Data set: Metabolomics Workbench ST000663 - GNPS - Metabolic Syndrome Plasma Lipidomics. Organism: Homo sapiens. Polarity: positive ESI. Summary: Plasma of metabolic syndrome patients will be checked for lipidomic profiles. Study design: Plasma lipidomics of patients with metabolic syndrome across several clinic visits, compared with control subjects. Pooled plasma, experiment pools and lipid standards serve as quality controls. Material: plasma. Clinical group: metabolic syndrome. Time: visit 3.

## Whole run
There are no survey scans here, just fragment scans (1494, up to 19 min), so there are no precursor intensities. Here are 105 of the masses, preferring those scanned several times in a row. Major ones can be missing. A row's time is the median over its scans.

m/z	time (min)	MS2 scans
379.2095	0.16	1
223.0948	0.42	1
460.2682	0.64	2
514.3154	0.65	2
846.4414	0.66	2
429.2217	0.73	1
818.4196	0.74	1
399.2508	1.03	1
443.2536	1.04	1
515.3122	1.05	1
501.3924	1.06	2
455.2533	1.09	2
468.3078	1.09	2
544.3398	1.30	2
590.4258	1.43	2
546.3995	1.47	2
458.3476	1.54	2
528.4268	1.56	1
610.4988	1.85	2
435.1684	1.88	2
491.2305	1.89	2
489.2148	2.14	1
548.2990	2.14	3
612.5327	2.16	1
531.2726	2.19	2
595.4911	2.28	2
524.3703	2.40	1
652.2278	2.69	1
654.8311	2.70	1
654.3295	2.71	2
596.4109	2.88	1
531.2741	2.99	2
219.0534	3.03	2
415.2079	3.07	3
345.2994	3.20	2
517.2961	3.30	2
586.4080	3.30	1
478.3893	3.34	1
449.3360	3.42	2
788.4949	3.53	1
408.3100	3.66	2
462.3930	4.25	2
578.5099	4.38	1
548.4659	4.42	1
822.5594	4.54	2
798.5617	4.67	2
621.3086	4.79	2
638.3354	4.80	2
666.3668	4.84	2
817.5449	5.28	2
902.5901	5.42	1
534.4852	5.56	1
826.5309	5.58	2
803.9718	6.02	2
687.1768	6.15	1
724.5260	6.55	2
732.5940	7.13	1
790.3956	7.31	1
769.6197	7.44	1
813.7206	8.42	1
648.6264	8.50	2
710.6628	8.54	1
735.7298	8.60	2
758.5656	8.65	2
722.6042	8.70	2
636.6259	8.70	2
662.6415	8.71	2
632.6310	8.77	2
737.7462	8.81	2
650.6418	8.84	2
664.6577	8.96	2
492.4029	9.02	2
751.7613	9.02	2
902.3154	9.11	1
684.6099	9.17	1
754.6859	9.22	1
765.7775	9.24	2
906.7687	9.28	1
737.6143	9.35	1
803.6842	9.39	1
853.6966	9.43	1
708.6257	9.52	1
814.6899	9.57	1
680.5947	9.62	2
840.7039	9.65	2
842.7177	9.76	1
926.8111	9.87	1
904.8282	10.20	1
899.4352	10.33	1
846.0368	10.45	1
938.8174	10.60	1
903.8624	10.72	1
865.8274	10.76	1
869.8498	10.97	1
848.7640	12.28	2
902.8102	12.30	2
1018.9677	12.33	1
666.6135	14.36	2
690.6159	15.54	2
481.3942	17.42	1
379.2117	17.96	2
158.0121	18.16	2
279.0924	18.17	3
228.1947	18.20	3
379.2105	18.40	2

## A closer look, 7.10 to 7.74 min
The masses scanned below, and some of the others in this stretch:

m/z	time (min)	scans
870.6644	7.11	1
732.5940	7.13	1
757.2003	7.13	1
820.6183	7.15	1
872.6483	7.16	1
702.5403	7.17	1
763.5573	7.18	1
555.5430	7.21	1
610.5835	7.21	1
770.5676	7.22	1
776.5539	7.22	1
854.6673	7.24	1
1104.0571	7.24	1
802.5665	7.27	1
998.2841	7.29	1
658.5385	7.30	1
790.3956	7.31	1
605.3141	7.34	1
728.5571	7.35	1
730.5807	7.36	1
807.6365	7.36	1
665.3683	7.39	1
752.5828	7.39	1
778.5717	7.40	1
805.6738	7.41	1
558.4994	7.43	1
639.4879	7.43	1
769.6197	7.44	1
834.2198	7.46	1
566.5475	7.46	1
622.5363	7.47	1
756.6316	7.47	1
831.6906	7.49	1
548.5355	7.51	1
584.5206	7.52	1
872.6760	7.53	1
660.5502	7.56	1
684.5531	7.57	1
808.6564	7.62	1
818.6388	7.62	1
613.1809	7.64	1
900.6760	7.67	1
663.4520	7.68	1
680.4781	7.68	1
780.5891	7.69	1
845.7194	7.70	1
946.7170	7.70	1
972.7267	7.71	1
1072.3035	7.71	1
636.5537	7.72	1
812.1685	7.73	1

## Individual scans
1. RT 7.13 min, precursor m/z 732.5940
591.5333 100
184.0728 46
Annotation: Likely the lipid PC O-33:1 (C41H82NO7P, [M+H]+). Confidence 0.85.
Peaks:
591.5333: C38H71O4+
184.0728: C5H15NO4P+

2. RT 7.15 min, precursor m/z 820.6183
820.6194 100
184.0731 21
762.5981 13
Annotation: Ion C48H87NO7P+, likely [M+H]+ of C48H86NO7P; structure open. Confidence 0.83.
Peaks:
820.6194: C48H87NO7P+ precursor
762.5981: C46H83O6P+•
184.0731: C5H15NO4P+

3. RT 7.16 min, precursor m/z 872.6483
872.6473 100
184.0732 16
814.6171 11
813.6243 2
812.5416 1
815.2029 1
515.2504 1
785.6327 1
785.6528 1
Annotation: ether phosphatidylcholine; PC O-44:8; C52H90NO7P; [M+H]+.
Peaks:
872.6473: C52H91NO7P+ precursor
814.6171: C49H85NO6P+
184.0732: C5H15NO4P+

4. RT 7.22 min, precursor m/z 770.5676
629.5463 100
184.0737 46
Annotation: Composition C43H81NO8P+; not identified further. Confidence 0.94.
Peaks:
184.0737: C5H15NO4P+

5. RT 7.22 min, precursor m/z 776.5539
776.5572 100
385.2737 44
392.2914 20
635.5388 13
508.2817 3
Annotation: A weak lead: PE O-40:7, C45H78NO7P, [M+H]+. Confidence 0.51.
Peaks:
776.5572: C45H79NO7P+ precursor
508.2817: C27H43NO6P+
392.2914: C20H43NO4P+

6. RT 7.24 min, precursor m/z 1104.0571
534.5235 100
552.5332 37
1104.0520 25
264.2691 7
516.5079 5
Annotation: Ion formula probably C70H139N2O6+. Much of the strong signal is not assigned to this ion.

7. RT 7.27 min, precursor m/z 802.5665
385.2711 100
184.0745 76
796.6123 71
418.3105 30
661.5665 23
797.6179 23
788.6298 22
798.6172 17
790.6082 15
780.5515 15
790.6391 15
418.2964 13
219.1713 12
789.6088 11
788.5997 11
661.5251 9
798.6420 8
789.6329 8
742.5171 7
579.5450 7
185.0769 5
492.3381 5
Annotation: Composition C47H81NO7P+; not identified further. Confidence 0.99.
Peaks:
742.5171: C44H73NO6P+
661.5665: C42H78O3P+
661.5251: C44H69O4+
418.2964: C25H40NO4+
385.2711: C18H42O6P+
184.0745: C5H15NO4P+

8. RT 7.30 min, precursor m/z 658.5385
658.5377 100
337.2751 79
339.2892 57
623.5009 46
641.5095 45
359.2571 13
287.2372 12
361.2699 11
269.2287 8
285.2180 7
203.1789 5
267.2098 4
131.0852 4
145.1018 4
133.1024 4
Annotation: DG 38:6, C41H68O5, [M+NH4]+; diacylglycerol by its class-specific fragments.
Peaks:
658.5377: C41H72NO5+ precursor
623.5009: C41H67O4+
359.2571: C23H35O3+
339.2892: C21H39O3+
337.2751: C21H37O3+
287.2372: C20H31O+
269.2287: C20H29+
267.2098: C20H27+
203.1789: C15H23+
145.1018: C11H13+
133.1024: C10H13+
131.0852: C10H11+

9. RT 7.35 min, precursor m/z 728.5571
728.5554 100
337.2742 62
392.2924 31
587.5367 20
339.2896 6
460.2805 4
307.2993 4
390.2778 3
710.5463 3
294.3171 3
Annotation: A weak lead: PE O-36:3, C41H78NO7P, [M+H]+. Confidence 0.52.
Peaks:
728.5554: C41H79NO7P+ precursor
710.5463: C41H77NO6P+
587.5367: C39H71O3+
460.2805: C23H43NO6P+
392.2924: C20H43NO4P+
339.2896: C21H39O3+
337.2742: C21H37O3+
307.2993: C21H39O+
294.3171: C20H40N+

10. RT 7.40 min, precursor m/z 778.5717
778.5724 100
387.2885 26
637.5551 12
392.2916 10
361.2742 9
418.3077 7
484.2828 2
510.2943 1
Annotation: A weak lead: PE O-40:6, C45H80NO7P, [M+H]+. Confidence 0.55.
Peaks:
778.5724: C45H81NO7P+ precursor
484.2828: C25H43NO6P+
418.3077: C22H45NO4P+
392.2916: C20H43NO4P+
387.2885: C25H39O3+
361.2742: C23H37O3+

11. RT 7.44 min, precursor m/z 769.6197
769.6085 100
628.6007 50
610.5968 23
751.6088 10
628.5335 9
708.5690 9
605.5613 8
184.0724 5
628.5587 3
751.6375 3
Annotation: Composition C44H86N2O6P+; not identified further. Confidence 0.96.
Peaks:
751.6088: C44H84N2O5P+
708.5690: C42H79NO5P+
610.5968: C42H76NO+
184.0724: C5H15NO4P+

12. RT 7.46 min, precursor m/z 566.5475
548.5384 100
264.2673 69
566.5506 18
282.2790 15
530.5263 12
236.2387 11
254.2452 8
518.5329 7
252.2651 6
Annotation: Lipid: Cer 18:1;O2/18:0 (C36H71NO3, [M+H]+).
Peaks:
566.5506: C36H72NO3+ precursor
548.5384: C36H70NO2+
518.5329: C35H68NO+
282.2790: C18H36NO+
264.2673: C18H34N+
236.2387: C16H30N+

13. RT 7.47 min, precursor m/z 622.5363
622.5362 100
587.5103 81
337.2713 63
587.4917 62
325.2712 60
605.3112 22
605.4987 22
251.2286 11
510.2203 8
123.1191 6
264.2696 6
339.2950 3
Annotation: Composition C38H72NO5+; not identified further.

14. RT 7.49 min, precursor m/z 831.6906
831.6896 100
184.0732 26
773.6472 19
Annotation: Ion C47H96N2O7P+, likely [M+H]+ of C47H95N2O7P; structure open. A better scan would help confirm this. Confidence 0.73.
Peaks:
831.6896: C47H96N2O7P+ precursor
773.6472: C45H90O7P+
184.0732: C5H15NO4P+

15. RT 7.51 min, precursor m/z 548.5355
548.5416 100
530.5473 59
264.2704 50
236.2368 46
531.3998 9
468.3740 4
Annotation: Appears at about the same time as scan 12, and together they fit one molecule, C36H71NO3, as [M+H]+ there and [M+H-H2O]+ here. The ion is then C36H70NO2+.
Peaks:
548.5416: C36H70NO2+ precursor
264.2704: C18H34N+
236.2368: C16H30N+

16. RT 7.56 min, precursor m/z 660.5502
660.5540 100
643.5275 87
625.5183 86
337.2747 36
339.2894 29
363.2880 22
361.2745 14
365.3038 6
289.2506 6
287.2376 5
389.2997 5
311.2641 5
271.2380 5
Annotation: diacylglycerol; DG 38:5; C41H70O5; [M+NH4]+. Only the total of carbons and double bonds is known.
Peaks:
660.5540: C41H74NO5+ precursor
643.5275: C41H71O5+
625.5183: C41H69O4+
365.3038: C23H41O3+
363.2880: C23H39O3+
361.2745: C23H37O3+
339.2894: C21H39O3+
337.2747: C21H37O3+
287.2376: C20H31O+

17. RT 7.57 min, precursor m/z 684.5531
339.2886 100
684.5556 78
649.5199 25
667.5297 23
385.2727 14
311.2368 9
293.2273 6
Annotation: Level 3: DG 18:1_22:6 | C43H70O5 | [M+NH4]+.
Peaks:
684.5556: C43H74NO5+ precursor
667.5297: C43H71O5+
649.5199: C43H69O4+
385.2727: C25H37O3+
339.2886: C21H39O3+
311.2368: C22H31O+
293.2273: C22H29+

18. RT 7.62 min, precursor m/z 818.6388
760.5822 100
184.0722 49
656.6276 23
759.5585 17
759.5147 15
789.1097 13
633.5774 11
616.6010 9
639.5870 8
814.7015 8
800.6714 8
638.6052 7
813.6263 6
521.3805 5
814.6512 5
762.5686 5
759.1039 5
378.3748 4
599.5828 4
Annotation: Ion formula probably C47H90NNaO6P+. This ion alone may not settle the call.

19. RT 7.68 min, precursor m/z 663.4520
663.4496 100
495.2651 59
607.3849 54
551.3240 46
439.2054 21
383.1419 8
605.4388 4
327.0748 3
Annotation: Level 2: Tris(2,4-di-tert-butylphenyl)phosphate | C42H63O4P | [M+H]+ | CC(C)(C)c1ccc(OP(=O)(Oc2ccc(C(C)(C)C)cc2C(C)(C)C)Oc2ccc(C(C)(C)C)cc2C(C)(C)C)c(C(C)(C)C)c1.
Peaks:
663.4496: C42H64O4P+ precursor
495.2651: C30H40O4P+
439.2054: C26H32O4P+
383.1419: C22H24O4P+

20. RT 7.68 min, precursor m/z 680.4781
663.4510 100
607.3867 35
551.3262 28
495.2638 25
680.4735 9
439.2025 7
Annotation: Appears at about the same time as scan 19, and the two masses fit one molecule, C42H63O4P, as [M+H]+ there and [M+NH4]+ here. Likely Tris(2,4-di-tert-butylphenyl)phosphate, CC(C)(C)c1ccc(OP(=O)(Oc2ccc(C(C)(C)C)cc2C(C)(C)C)Oc2ccc(C(C)(C)C)cc2C(C)(C)C)c(C(C)(C)C)c1 or a close isomer (C42H63O4P, [M+NH4]+). Confidence 0.78.
Peaks:
680.4735: C42H67NO4P+ precursor
663.4510: C42H64O4P+
551.3262: C34H48O4P+
495.2638: C30H40O4P+
439.2025: C26H32O4P+
Possible structures for C42H63O4P [M+NH4]+ (probability):
Tris(2,4-di-tert-butylphenyl)phosphate, CC(C)(C)c1ccc(OP(=O)(Oc2ccc(C(C)(C)C)cc2C(C)(C)C)Oc2ccc(C(C)(C)C)cc2C(C)(C)C)c(C(C)(C)C)c1 0.39
tris(3,5-ditert-butylphenyl) phosphate, CC(C)(C)c1cc(OP(=O)(Oc2cc(C(C)(C)C)cc(C(C)(C)C)c2)Oc2cc(C(C)(C)C)cc(C(C)(C)C)c2)cc(C(C)(C)C)c1 0.04
other 0.57

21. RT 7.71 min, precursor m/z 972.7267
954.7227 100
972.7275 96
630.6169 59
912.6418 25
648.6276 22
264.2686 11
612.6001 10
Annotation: C54H101NO13, [M+H]+: Hex2Cer 18:1;O2/24:1 or an isomer (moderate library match). Double-bond positions are not determined.
Peaks:
972.7275: C54H102NO13+ precursor
954.7227: C54H100NO12+
630.6169: C42H80NO2+
264.2686: C18H34N+

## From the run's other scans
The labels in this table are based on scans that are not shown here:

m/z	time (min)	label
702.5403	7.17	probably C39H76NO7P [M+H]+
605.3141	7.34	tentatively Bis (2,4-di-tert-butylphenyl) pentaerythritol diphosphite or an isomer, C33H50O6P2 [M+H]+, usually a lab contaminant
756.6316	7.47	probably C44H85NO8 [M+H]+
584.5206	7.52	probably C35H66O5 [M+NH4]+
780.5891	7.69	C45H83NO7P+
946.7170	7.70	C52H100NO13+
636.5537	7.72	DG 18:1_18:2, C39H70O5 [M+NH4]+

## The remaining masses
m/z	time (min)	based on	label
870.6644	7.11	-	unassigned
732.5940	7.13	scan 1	likely PC O-33:1, C41H82NO7P [M+H]+
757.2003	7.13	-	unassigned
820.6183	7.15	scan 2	probably C48H86NO7P [M+H]+
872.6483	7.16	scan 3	PC O-44:8, C52H90NO7P [M+H]+
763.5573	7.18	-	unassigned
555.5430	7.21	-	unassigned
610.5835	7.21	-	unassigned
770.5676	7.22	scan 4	C43H81NO8P+
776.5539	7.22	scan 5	tentatively PE O-40:7, C45H78NO7P [M+H]+
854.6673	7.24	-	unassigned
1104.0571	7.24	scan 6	tentatively C70H139N2O6+ (the spectrum may be mixed)
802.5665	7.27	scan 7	C47H81NO7P+
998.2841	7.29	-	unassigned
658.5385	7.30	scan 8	DG 38:6, C41H68O5 [M+NH4]+
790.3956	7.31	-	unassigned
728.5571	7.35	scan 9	tentatively PE O-36:3, C41H78NO7P [M+H]+
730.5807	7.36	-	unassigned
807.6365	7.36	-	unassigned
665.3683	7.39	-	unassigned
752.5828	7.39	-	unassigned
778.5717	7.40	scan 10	tentatively PE O-40:6, C45H80NO7P [M+H]+
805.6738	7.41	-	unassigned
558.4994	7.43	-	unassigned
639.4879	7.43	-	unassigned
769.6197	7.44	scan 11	C44H86N2O6P+
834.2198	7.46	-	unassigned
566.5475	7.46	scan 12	Cer 18:1;O2/18:0, C36H71NO3 [M+H]+
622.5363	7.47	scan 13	probably C38H72NO5+
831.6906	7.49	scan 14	probably C47H95N2O7P [M+H]+
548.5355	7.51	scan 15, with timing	probably [M+H-H2O]+ of the molecule that gives 566.5475 (Cer 18:1;O2/18:0)
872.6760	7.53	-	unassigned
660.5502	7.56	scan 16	DG 38:5, C41H70O5 [M+NH4]+
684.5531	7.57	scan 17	DG 18:1_22:6, C43H70O5 [M+NH4]+
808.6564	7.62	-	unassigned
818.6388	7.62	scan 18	tentatively C47H90NNaO6P+
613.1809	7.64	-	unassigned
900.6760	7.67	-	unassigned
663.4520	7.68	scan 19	putatively Tris(2,4-di-tert-butylphenyl)phosphate, C42H63O4P [M+H]+, usually a lab contaminant
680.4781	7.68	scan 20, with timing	probably [M+NH4]+ of the molecule that gives 663.4520 (putatively Tris(2,4-di-tert-butylphenyl)phosphate), usually a lab contaminant
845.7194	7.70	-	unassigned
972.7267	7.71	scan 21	tentatively Hex2Cer 18:1;O2/24:1 or an isomer, C54H101NO13 [M+H]+
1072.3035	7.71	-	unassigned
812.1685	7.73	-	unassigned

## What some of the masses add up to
- At 7.46 min, 2 masses probably come from one molecule, Cer 18:1;O2/18:0 (C36H71NO3): 566.5475 [M+H]+ and 548.5355 [M+H-H2O]+.
- At 7.68 min, 2 masses probably come from one molecule, putatively Tris(2,4-di-tert-butylphenyl)phosphate (C42H63O4P), usually a lab contaminant: 663.4520 [M+H]+ and 680.4781 [M+NH4]+.